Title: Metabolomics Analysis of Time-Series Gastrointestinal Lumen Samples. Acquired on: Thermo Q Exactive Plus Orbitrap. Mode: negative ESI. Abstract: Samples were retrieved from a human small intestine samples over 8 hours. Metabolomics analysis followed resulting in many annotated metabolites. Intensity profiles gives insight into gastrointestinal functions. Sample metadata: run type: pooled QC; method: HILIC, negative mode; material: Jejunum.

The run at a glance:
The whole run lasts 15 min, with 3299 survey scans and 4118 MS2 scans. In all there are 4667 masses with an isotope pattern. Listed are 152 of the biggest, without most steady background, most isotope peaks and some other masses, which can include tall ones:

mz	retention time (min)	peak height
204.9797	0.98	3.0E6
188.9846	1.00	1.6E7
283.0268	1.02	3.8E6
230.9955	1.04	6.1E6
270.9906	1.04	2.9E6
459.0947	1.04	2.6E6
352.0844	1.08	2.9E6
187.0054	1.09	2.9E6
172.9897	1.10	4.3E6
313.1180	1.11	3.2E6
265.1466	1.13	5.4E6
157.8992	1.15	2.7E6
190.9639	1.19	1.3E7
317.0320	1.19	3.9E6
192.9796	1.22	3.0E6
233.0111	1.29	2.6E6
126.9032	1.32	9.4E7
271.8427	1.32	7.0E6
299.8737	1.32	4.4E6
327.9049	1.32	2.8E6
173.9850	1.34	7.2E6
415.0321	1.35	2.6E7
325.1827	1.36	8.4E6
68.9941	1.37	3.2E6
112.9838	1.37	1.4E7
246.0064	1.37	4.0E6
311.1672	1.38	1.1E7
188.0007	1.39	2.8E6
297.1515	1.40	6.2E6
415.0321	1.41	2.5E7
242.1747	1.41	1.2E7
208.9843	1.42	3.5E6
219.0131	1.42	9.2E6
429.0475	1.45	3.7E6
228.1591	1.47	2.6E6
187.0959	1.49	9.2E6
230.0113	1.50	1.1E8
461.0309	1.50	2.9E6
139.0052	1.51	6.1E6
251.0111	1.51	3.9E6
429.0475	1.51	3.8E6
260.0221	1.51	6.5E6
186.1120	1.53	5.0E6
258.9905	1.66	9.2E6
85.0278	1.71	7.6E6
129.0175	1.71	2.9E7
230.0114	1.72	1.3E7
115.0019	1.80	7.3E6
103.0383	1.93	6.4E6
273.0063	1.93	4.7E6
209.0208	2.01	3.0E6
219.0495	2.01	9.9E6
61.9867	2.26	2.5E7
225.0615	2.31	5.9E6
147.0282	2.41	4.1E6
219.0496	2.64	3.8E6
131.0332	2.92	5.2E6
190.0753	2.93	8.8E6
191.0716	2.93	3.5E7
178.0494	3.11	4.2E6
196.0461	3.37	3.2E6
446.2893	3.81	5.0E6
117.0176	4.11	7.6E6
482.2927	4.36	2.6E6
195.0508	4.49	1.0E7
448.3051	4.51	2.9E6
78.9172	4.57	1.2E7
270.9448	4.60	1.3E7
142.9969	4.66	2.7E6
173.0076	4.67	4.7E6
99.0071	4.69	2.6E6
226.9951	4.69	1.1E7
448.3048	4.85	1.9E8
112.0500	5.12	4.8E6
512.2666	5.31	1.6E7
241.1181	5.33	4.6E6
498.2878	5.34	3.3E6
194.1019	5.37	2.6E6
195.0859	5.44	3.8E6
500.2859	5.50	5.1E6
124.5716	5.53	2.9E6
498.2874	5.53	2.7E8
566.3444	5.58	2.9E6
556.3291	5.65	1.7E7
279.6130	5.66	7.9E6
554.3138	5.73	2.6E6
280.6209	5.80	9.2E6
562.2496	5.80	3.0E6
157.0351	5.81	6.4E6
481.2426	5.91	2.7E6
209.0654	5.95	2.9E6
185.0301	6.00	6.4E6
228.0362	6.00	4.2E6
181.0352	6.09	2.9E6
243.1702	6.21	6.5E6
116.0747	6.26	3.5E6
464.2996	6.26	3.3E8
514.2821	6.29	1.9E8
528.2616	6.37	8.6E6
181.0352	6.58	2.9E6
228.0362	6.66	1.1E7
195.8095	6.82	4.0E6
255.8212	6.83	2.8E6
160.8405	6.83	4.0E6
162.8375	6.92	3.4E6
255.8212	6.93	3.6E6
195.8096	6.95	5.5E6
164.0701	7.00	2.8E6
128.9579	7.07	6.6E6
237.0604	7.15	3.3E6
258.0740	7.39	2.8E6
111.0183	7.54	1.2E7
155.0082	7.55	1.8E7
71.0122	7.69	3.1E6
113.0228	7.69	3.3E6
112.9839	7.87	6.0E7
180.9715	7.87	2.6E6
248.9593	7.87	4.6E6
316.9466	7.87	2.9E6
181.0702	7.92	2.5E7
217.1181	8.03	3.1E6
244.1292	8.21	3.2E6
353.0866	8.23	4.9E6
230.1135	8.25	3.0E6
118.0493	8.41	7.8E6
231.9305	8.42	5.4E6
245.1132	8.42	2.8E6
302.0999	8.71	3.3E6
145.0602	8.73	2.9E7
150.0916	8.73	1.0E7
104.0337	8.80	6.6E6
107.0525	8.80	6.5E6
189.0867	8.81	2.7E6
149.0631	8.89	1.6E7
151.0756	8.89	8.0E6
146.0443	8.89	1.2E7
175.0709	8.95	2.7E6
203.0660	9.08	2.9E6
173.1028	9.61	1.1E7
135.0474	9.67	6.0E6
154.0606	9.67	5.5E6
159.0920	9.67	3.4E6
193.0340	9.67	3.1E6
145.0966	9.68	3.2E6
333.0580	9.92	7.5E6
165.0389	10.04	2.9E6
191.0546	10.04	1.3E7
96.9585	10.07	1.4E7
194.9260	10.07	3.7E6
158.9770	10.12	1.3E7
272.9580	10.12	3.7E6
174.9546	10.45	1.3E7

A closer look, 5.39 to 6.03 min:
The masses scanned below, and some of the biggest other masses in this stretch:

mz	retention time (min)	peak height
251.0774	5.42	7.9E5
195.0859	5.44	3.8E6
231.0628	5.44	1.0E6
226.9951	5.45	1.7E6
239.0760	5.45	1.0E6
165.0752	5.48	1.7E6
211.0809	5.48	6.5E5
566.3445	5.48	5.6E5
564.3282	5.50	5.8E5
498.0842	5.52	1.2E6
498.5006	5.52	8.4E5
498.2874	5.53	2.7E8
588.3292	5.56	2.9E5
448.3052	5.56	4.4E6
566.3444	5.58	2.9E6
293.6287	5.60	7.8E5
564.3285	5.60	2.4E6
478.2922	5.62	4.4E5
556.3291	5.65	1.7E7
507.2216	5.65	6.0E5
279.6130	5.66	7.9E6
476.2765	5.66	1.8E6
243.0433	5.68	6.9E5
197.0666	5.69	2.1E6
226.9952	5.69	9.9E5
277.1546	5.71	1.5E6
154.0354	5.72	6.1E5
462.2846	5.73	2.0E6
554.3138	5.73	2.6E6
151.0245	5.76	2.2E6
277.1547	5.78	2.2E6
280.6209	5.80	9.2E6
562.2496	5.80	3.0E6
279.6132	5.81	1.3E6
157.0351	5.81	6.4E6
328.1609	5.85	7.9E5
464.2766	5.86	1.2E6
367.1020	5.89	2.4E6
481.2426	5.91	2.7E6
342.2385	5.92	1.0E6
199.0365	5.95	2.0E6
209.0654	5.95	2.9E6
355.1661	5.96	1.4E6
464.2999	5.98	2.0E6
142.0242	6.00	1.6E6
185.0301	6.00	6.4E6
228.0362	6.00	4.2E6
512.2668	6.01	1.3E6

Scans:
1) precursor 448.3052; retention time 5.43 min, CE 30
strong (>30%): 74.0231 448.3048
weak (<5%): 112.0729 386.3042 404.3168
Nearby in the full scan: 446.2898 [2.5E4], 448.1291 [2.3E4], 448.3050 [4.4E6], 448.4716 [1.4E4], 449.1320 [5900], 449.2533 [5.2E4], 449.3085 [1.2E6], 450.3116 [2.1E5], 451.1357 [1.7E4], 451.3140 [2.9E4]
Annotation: Ion formula C26H42NO5-; adduct and structure open.
Annotated peaks: 74.0231 C2H4NO2- | 386.3042 C25H40NO2- (CH2O3 lost) | 448.3048 precursor

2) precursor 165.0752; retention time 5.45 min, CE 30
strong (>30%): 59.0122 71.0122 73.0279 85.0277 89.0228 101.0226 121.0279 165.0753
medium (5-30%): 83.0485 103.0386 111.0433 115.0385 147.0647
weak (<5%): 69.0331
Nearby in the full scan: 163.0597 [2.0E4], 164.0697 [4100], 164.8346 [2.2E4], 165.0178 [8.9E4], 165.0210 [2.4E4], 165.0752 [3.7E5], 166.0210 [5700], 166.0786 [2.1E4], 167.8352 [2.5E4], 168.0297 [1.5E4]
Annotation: Ion formula C6H13O5-; adduct and structure open.
Annotated peaks: 59.0122 C2H3O2- (C4H10O3 lost) | 69.0331 C4H5O- | 71.0122 C3H3O2- | 73.0279 C3H5O2- (C3H8O3 lost) | 83.0485 C5H7O- | 85.0277 C4H5O2- | 89.0228 C3H5O3- (C3H8O2 lost) | 101.0226 C4H5O3- | 103.0386 C4H7O3- (C2H6O2 lost) | 111.0433 C6H7O2- (3 H2O lost) | 115.0385 C5H7O3- | 147.0647 C6H11O4- (H2O lost) | 165.0753 precursor

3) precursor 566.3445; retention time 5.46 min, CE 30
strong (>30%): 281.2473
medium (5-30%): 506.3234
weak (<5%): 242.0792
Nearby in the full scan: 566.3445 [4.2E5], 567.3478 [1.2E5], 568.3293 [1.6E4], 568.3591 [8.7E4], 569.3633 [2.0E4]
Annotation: Fragments are those of a lysophosphatidylcholine. Mass fits LPC 18:1, C26H52NO7P, as [M+HCOO]-. Double-bond position and branching are not determined.
Annotated peaks: 281.2473 C18H33O2- | 506.3234 C25H49NO7P- (C2H4O2 lost)

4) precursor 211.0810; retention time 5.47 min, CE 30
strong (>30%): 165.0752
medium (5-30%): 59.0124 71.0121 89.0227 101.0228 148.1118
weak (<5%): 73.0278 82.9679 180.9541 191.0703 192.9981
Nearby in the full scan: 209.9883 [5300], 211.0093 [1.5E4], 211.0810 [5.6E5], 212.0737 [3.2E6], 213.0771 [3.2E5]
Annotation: Ion formula C7H15O7-; adduct and structure open.
Annotated peaks: 59.0124 C2H3O2- (C5H12O5 lost) | 71.0121 C3H3O2- | 89.0227 C3H5O3- (C4H10O4 lost) | 101.0228 C4H5O3- | 165.0752 C6H13O5- (CH2O2 lost)

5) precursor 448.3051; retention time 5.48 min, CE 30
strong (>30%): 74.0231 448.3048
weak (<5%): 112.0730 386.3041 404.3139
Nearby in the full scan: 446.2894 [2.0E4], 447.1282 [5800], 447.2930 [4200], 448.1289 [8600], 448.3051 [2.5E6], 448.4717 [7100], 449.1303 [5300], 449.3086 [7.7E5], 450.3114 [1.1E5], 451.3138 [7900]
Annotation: Ion formula C26H42NO5-; adduct and structure open.
Annotated peaks: 74.0231 C2H4NO2- | 386.3041 C25H40NO2- (CH2O3 lost) | 448.3048 precursor

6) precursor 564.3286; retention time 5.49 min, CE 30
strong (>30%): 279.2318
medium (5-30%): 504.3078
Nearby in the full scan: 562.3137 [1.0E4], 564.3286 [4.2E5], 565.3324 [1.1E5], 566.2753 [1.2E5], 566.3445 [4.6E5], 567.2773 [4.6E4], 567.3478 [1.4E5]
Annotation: Level 3: LPC 18:2 | C26H50NO7P | [M+HCOO]-. The chain is known only by its carbons and double bonds.
Annotated peaks: 279.2318 C18H31O2- | 504.3078 C25H47NO7P- (C2H4O2 lost)

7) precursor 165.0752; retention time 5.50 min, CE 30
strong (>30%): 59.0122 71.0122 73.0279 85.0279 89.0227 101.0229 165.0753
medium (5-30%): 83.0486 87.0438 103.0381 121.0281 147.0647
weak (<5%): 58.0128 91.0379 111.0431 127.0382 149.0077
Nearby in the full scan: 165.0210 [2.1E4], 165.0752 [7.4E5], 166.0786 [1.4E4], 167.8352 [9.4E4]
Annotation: Ion formula C6H13O5-; adduct and structure open.
Annotated peaks: 59.0122 C2H3O2- (C4H10O3 lost) | 71.0122 C3H3O2- | 73.0279 C3H5O2- (C3H8O3 lost) | 83.0486 C5H7O- | 85.0279 C4H5O2- | 87.0438 C4H7O2- (C2H6O3 lost) | 89.0227 C3H5O3- (C3H8O2 lost) | 91.0379 C3H7O3- (C3H6O2 lost) | 101.0229 C4H5O3- | 103.0381 C4H7O3- (C2H6O2 lost) | 111.0431 C6H7O2- (3 H2O lost) | 147.0647 C6H11O4- (H2O lost) | 165.0753 precursor

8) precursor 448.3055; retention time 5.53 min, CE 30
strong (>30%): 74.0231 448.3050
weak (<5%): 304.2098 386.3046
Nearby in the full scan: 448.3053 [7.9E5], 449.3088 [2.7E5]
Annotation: Ion formula C26H42NO5-; adduct and structure open.
Annotated peaks: 74.0231 C2H4NO2- | 448.3050 precursor

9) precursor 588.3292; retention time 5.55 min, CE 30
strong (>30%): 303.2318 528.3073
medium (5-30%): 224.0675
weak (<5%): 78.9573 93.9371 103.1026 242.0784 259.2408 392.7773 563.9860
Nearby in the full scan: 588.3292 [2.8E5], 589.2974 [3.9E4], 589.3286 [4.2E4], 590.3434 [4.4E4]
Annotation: LPC 20:4, C28H50NO7P, [M+HCOO]-; lysophosphatidylcholine by its class-specific fragments. The chain is known only by its carbons and double bonds.
Annotated peaks: 224.0675 C7H15NO5P- | 303.2318 C20H31O2- | 528.3073 C27H47NO7P- (C2H4O2 lost)

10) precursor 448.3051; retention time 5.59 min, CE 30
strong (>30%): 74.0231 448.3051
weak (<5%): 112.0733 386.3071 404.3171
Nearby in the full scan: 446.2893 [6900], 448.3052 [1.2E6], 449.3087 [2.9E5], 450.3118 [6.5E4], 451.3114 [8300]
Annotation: Ion formula C26H42NO5-; adduct and structure open.
Annotated peaks: 74.0231 C2H4NO2- | 448.3051 precursor

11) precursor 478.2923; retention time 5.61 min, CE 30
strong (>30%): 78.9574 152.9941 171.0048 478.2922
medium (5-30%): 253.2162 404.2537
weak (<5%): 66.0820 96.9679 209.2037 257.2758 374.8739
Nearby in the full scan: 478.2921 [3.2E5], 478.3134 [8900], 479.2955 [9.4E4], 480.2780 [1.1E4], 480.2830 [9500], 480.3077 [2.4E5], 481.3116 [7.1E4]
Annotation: Ion formula C23H45NO7P-; adduct and structure open.
Annotated peaks: 78.9574 O3P- | 96.9679 H2O4P- | 152.9941 C3H6O5P- | 171.0048 C3H8O6P- | 253.2162 C16H29O2- | 404.2537 C20H39NO5P- (C3H6O2 lost) | 478.2922 precursor

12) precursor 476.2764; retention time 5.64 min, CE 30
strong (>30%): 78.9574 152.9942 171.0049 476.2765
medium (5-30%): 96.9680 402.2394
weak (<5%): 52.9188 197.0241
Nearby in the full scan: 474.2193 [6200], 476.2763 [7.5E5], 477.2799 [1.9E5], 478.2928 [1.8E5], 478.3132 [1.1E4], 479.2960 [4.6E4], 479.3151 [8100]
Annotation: Ion formula C23H43NO7P-; adduct and structure open. Class: Glycerophospholipids.
Annotated peaks: 78.9574 O3P- | 96.9680 H2O4P- | 152.9942 C3H6O5P- | 171.0049 C3H8O6P- | 402.2394 C20H37NO5P- (C3H6O2 lost) | 476.2765 precursor

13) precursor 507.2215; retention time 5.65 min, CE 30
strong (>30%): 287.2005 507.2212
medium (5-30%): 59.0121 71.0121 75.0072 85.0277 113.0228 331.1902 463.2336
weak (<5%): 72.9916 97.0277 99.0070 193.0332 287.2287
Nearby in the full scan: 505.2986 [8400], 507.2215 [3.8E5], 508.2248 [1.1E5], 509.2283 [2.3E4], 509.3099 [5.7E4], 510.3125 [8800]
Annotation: Likely formula C26H36O10 ([M-H]-, ion C26H35O10-).
Annotated peaks: 59.0121 C2H3O2- | 71.0121 C3H3O2- | 75.0072 C2H3O3- | 85.0277 C4H5O2- | 113.0228 C5H5O3- | 287.2005 C19H27O2- | 331.1902 C20H27O4- (C6H8O6 lost) | 507.2212 precursor

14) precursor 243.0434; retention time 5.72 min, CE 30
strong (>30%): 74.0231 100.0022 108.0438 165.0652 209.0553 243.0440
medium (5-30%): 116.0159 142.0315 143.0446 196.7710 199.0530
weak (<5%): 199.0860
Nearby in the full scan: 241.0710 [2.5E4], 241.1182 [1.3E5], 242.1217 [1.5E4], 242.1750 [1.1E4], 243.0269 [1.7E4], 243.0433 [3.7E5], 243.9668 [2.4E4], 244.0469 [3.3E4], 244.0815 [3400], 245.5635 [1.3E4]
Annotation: Likely formula C9H12N2O4S ([M-H]-, ion C9H11N2O4S-).
Possible structures for C9H12N2O4S [M-H]- (probability): O=C(O)CNC(=O)C1CSC2CCC(=O)N21 (in silico) (0.20) | something else (0.80)
Annotated peaks: 74.0231 C2H4NO2- (C7H7NO2S lost) | 100.0022 C3H2NO3- (C6H9NOS lost) | 108.0438 C6H6NO- (C3H5NO3S lost) | 116.0159 C4H6NOS- (C5H5NO3 lost) | 142.0315 C6H8NOS- (C3H3NO3 lost) | 143.0446 C5H7N2O3- (C4H4OS lost) | 165.0652 C8H9N2O2- (CH2O2S lost) | 199.0530 C8H11N2O2S- (CO2 lost) | 209.0553 C9H9N2O4- (H2S lost) | 243.0440 precursor

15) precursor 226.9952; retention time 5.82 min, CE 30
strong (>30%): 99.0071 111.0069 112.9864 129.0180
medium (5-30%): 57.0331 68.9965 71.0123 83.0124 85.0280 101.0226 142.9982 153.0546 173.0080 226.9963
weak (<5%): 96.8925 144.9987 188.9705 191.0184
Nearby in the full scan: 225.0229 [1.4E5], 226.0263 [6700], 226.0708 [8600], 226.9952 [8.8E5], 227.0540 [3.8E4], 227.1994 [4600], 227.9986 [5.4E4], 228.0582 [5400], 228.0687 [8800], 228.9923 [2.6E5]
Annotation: Likely formula C6H9ClO7 ([M-H]-, ion C6H8ClO7-).
Possible structures (probability): O=C1OC(C(O)CO)C2(O)OC12O as [M+Cl]- (0.08) | 5-[(1S)-1,2-dihydroxyethyl]-4-hydroperoxyoxolane-2,3-dione, O=C1OC(C(O)CO)C(OO)C1=O as [M+Cl]- (0.07) | 5-[(1S)-1,2-dihydroxyethyl]-3,3-dihydroxyoxolane-2,4-dione, O=C1OC(C(O)CO)C(=O)C1(O)O as [M+Cl]- (0.06) | O=C(O)C(O)C(O)C(Cl)C(O)C(=O)O as [M-H]- (in silico) (0.04) | something else (0.75)
Annotated peaks: 57.0331 C3H5O- (C3H3ClO6 lost) | 68.9965 C3HO2- (C3H7ClO5 lost) | 71.0123 C3H3O2- (C3H5ClO5 lost) | 83.0124 C4H3O2- (C2H5ClO5 lost) | 85.0280 C4H5O2- (C2H3ClO5 lost) | 99.0071 C4H3O3- (C2H5ClO4 lost) | 101.0226 C4H5O3- (C2H3ClO4 lost) | 111.0069 C5H3O3- | 112.9864 C4HO4- | 129.0180 C5H5O4- (CH3ClO3 lost) | 142.9982 C5H3O5- | 173.0080 C6H5O6- | 191.0184 C6H7O7- (HCl lost) | 226.9963 precursor

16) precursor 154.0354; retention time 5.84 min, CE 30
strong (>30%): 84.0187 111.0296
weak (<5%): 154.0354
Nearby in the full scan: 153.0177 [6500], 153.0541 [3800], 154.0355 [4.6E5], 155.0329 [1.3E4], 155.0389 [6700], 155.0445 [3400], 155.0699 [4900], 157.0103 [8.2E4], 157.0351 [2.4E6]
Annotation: Best ion formula, uncertain: C4H4N5O2-.
Possible structures for C4H5N5O2 [M-H]- (probability): 2,4-diamino-5-nitroso-1H-pyrimidin-6-one, Nc1nc(N)c(N=O)c(=O)[nH]1 (0.35) | something else (0.65)

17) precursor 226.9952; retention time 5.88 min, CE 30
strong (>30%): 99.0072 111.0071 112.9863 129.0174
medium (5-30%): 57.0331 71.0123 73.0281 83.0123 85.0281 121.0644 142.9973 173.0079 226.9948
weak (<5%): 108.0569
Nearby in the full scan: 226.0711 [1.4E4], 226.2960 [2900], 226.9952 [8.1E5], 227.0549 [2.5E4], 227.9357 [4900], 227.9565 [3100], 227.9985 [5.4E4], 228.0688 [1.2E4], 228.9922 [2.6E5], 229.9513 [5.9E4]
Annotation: Likely formula C6H9ClO7 ([M-H]-, ion C6H8ClO7-).
Possible structures (probability): O=C1OC(C(O)CO)C2(O)OC12O as [M+Cl]- (0.08) | 5-[(1S)-1,2-dihydroxyethyl]-4-hydroperoxyoxolane-2,3-dione, O=C1OC(C(O)CO)C(OO)C1=O as [M+Cl]- (0.07) | 5-[(1S)-1,2-dihydroxyethyl]-3,3-dihydroxyoxolane-2,4-dione, O=C1OC(C(O)CO)C(=O)C1(O)O as [M+Cl]- (0.06) | O=C(O)C(O)C(O)C(Cl)C(O)C(=O)O as [M-H]- (in silico) (0.04) | something else (0.75)
Annotated peaks: 57.0331 C3H5O- (C3H3ClO6 lost) | 71.0123 C3H3O2- (C3H5ClO5 lost) | 73.0281 C3H5O2- (C3H3ClO5 lost) | 83.0123 C4H3O2- (C2H5ClO5 lost) | 85.0281 C4H5O2- (C2H3ClO5 lost) | 99.0072 C4H3O3- (C2H5ClO4 lost) | 111.0071 C5H3O3- | 112.9863 C4HO4- | 129.0174 C5H5O4- (CH3ClO3 lost) | 142.9973 C5H3O5- | 173.0079 C6H5O6- | 226.9948 precursor

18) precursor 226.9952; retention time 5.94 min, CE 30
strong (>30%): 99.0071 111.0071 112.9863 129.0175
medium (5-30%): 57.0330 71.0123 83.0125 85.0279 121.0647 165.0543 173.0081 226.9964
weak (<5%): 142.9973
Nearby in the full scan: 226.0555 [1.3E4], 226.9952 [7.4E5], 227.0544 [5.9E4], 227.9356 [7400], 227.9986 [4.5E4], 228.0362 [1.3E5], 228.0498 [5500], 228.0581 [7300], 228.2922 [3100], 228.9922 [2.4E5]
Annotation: Likely formula C6H9ClO7 ([M-H]-, ion C6H8ClO7-).
Possible structures (probability): O=C1OC(C(O)CO)C2(O)OC12O as [M+Cl]- (0.08) | 5-[(1S)-1,2-dihydroxyethyl]-4-hydroperoxyoxolane-2,3-dione, O=C1OC(C(O)CO)C(OO)C1=O as [M+Cl]- (0.07) | 5-[(1S)-1,2-dihydroxyethyl]-3,3-dihydroxyoxolane-2,4-dione, O=C1OC(C(O)CO)C(=O)C1(O)O as [M+Cl]- (0.06) | O=C(O)C(O)C(O)C(Cl)C(O)C(=O)O as [M-H]- (in silico) (0.04) | something else (0.75)
Annotated peaks: 57.0330 C3H5O- (C3H3ClO6 lost) | 71.0123 C3H3O2- (C3H5ClO5 lost) | 83.0125 C4H3O2- (C2H5ClO5 lost) | 85.0279 C4H5O2- (C2H3ClO5 lost) | 99.0071 C4H3O3- (C2H5ClO4 lost) | 111.0071 C5H3O3- | 112.9863 C4HO4- | 129.0175 C5H5O4- (CH3ClO3 lost) | 142.9973 C5H3O5- | 173.0081 C6H5O6- | 226.9964 precursor

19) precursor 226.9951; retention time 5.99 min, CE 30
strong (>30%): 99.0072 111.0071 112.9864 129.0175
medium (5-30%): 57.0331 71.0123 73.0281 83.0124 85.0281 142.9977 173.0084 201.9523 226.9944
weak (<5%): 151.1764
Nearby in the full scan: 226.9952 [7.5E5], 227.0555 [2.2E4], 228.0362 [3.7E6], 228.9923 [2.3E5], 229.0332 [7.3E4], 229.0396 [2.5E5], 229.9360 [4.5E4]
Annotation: Likely formula C6H9ClO7 ([M-H]-, ion C6H8ClO7-).
Possible structures (probability): O=C1OC(C(O)CO)C2(O)OC12O as [M+Cl]- (0.08) | 5-[(1S)-1,2-dihydroxyethyl]-4-hydroperoxyoxolane-2,3-dione, O=C1OC(C(O)CO)C(OO)C1=O as [M+Cl]- (0.07) | 5-[(1S)-1,2-dihydroxyethyl]-3,3-dihydroxyoxolane-2,4-dione, O=C1OC(C(O)CO)C(=O)C1(O)O as [M+Cl]- (0.06) | O=C(O)C(O)C(O)C(Cl)C(O)C(=O)O as [M-H]- (in silico) (0.04) | something else (0.75)
Annotated peaks: 57.0331 C3H5O- (C3H3ClO6 lost) | 71.0123 C3H3O2- (C3H5ClO5 lost) | 73.0281 C3H5O2- (C3H3ClO5 lost) | 83.0124 C4H3O2- (C2H5ClO5 lost) | 85.0281 C4H5O2- (C2H3ClO5 lost) | 99.0072 C4H3O3- (C2H5ClO4 lost) | 111.0071 C5H3O3- | 112.9864 C4HO4- | 129.0175 C5H5O4- (CH3ClO3 lost) | 142.9977 C5H3O5- | 173.0084 C6H5O6- | 226.9944 precursor

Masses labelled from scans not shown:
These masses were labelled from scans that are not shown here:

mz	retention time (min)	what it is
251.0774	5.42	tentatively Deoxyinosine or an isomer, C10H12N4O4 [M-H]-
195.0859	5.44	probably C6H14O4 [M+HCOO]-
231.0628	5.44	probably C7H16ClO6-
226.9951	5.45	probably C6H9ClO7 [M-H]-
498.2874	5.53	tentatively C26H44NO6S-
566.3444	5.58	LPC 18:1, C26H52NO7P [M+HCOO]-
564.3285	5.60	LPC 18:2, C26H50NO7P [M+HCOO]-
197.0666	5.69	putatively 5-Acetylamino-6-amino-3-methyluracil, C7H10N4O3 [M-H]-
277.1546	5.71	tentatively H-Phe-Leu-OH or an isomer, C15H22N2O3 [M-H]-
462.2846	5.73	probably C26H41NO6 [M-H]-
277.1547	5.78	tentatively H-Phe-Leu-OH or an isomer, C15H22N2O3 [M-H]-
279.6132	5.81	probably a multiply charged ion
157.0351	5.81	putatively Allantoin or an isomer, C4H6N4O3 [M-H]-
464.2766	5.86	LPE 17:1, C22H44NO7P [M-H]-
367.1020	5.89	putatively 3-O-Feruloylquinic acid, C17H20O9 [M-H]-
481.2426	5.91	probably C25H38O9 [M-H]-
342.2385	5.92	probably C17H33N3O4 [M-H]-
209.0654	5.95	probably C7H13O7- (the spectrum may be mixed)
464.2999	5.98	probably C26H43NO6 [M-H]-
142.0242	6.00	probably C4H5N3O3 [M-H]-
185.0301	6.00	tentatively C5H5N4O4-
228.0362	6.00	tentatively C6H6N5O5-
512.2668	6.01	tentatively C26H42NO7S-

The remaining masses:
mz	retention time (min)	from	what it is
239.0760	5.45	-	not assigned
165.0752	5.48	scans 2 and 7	C6H13O5-
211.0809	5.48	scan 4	C7H15O7-
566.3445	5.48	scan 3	LPC 18:1, C26H52NO7P [M+HCOO]-
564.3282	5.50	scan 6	LPC 18:2, C26H50NO7P [M+HCOO]-
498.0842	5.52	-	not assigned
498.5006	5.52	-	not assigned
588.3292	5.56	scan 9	LPC 20:4, C28H50NO7P [M+HCOO]-
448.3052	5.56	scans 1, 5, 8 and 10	C26H42NO5-
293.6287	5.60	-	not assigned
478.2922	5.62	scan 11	C23H45NO7P-
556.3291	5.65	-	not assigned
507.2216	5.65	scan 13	probably C26H36O10 [M-H]-
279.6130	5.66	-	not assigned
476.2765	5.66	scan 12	C23H43NO7P-
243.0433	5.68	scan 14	probably C9H12N2O4S [M-H]-
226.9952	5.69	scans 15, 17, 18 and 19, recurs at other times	probably C6H9ClO7 [M-H]- (perhaps background, or a peak's tail)
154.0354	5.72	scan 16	tentatively C4H4N5O2-
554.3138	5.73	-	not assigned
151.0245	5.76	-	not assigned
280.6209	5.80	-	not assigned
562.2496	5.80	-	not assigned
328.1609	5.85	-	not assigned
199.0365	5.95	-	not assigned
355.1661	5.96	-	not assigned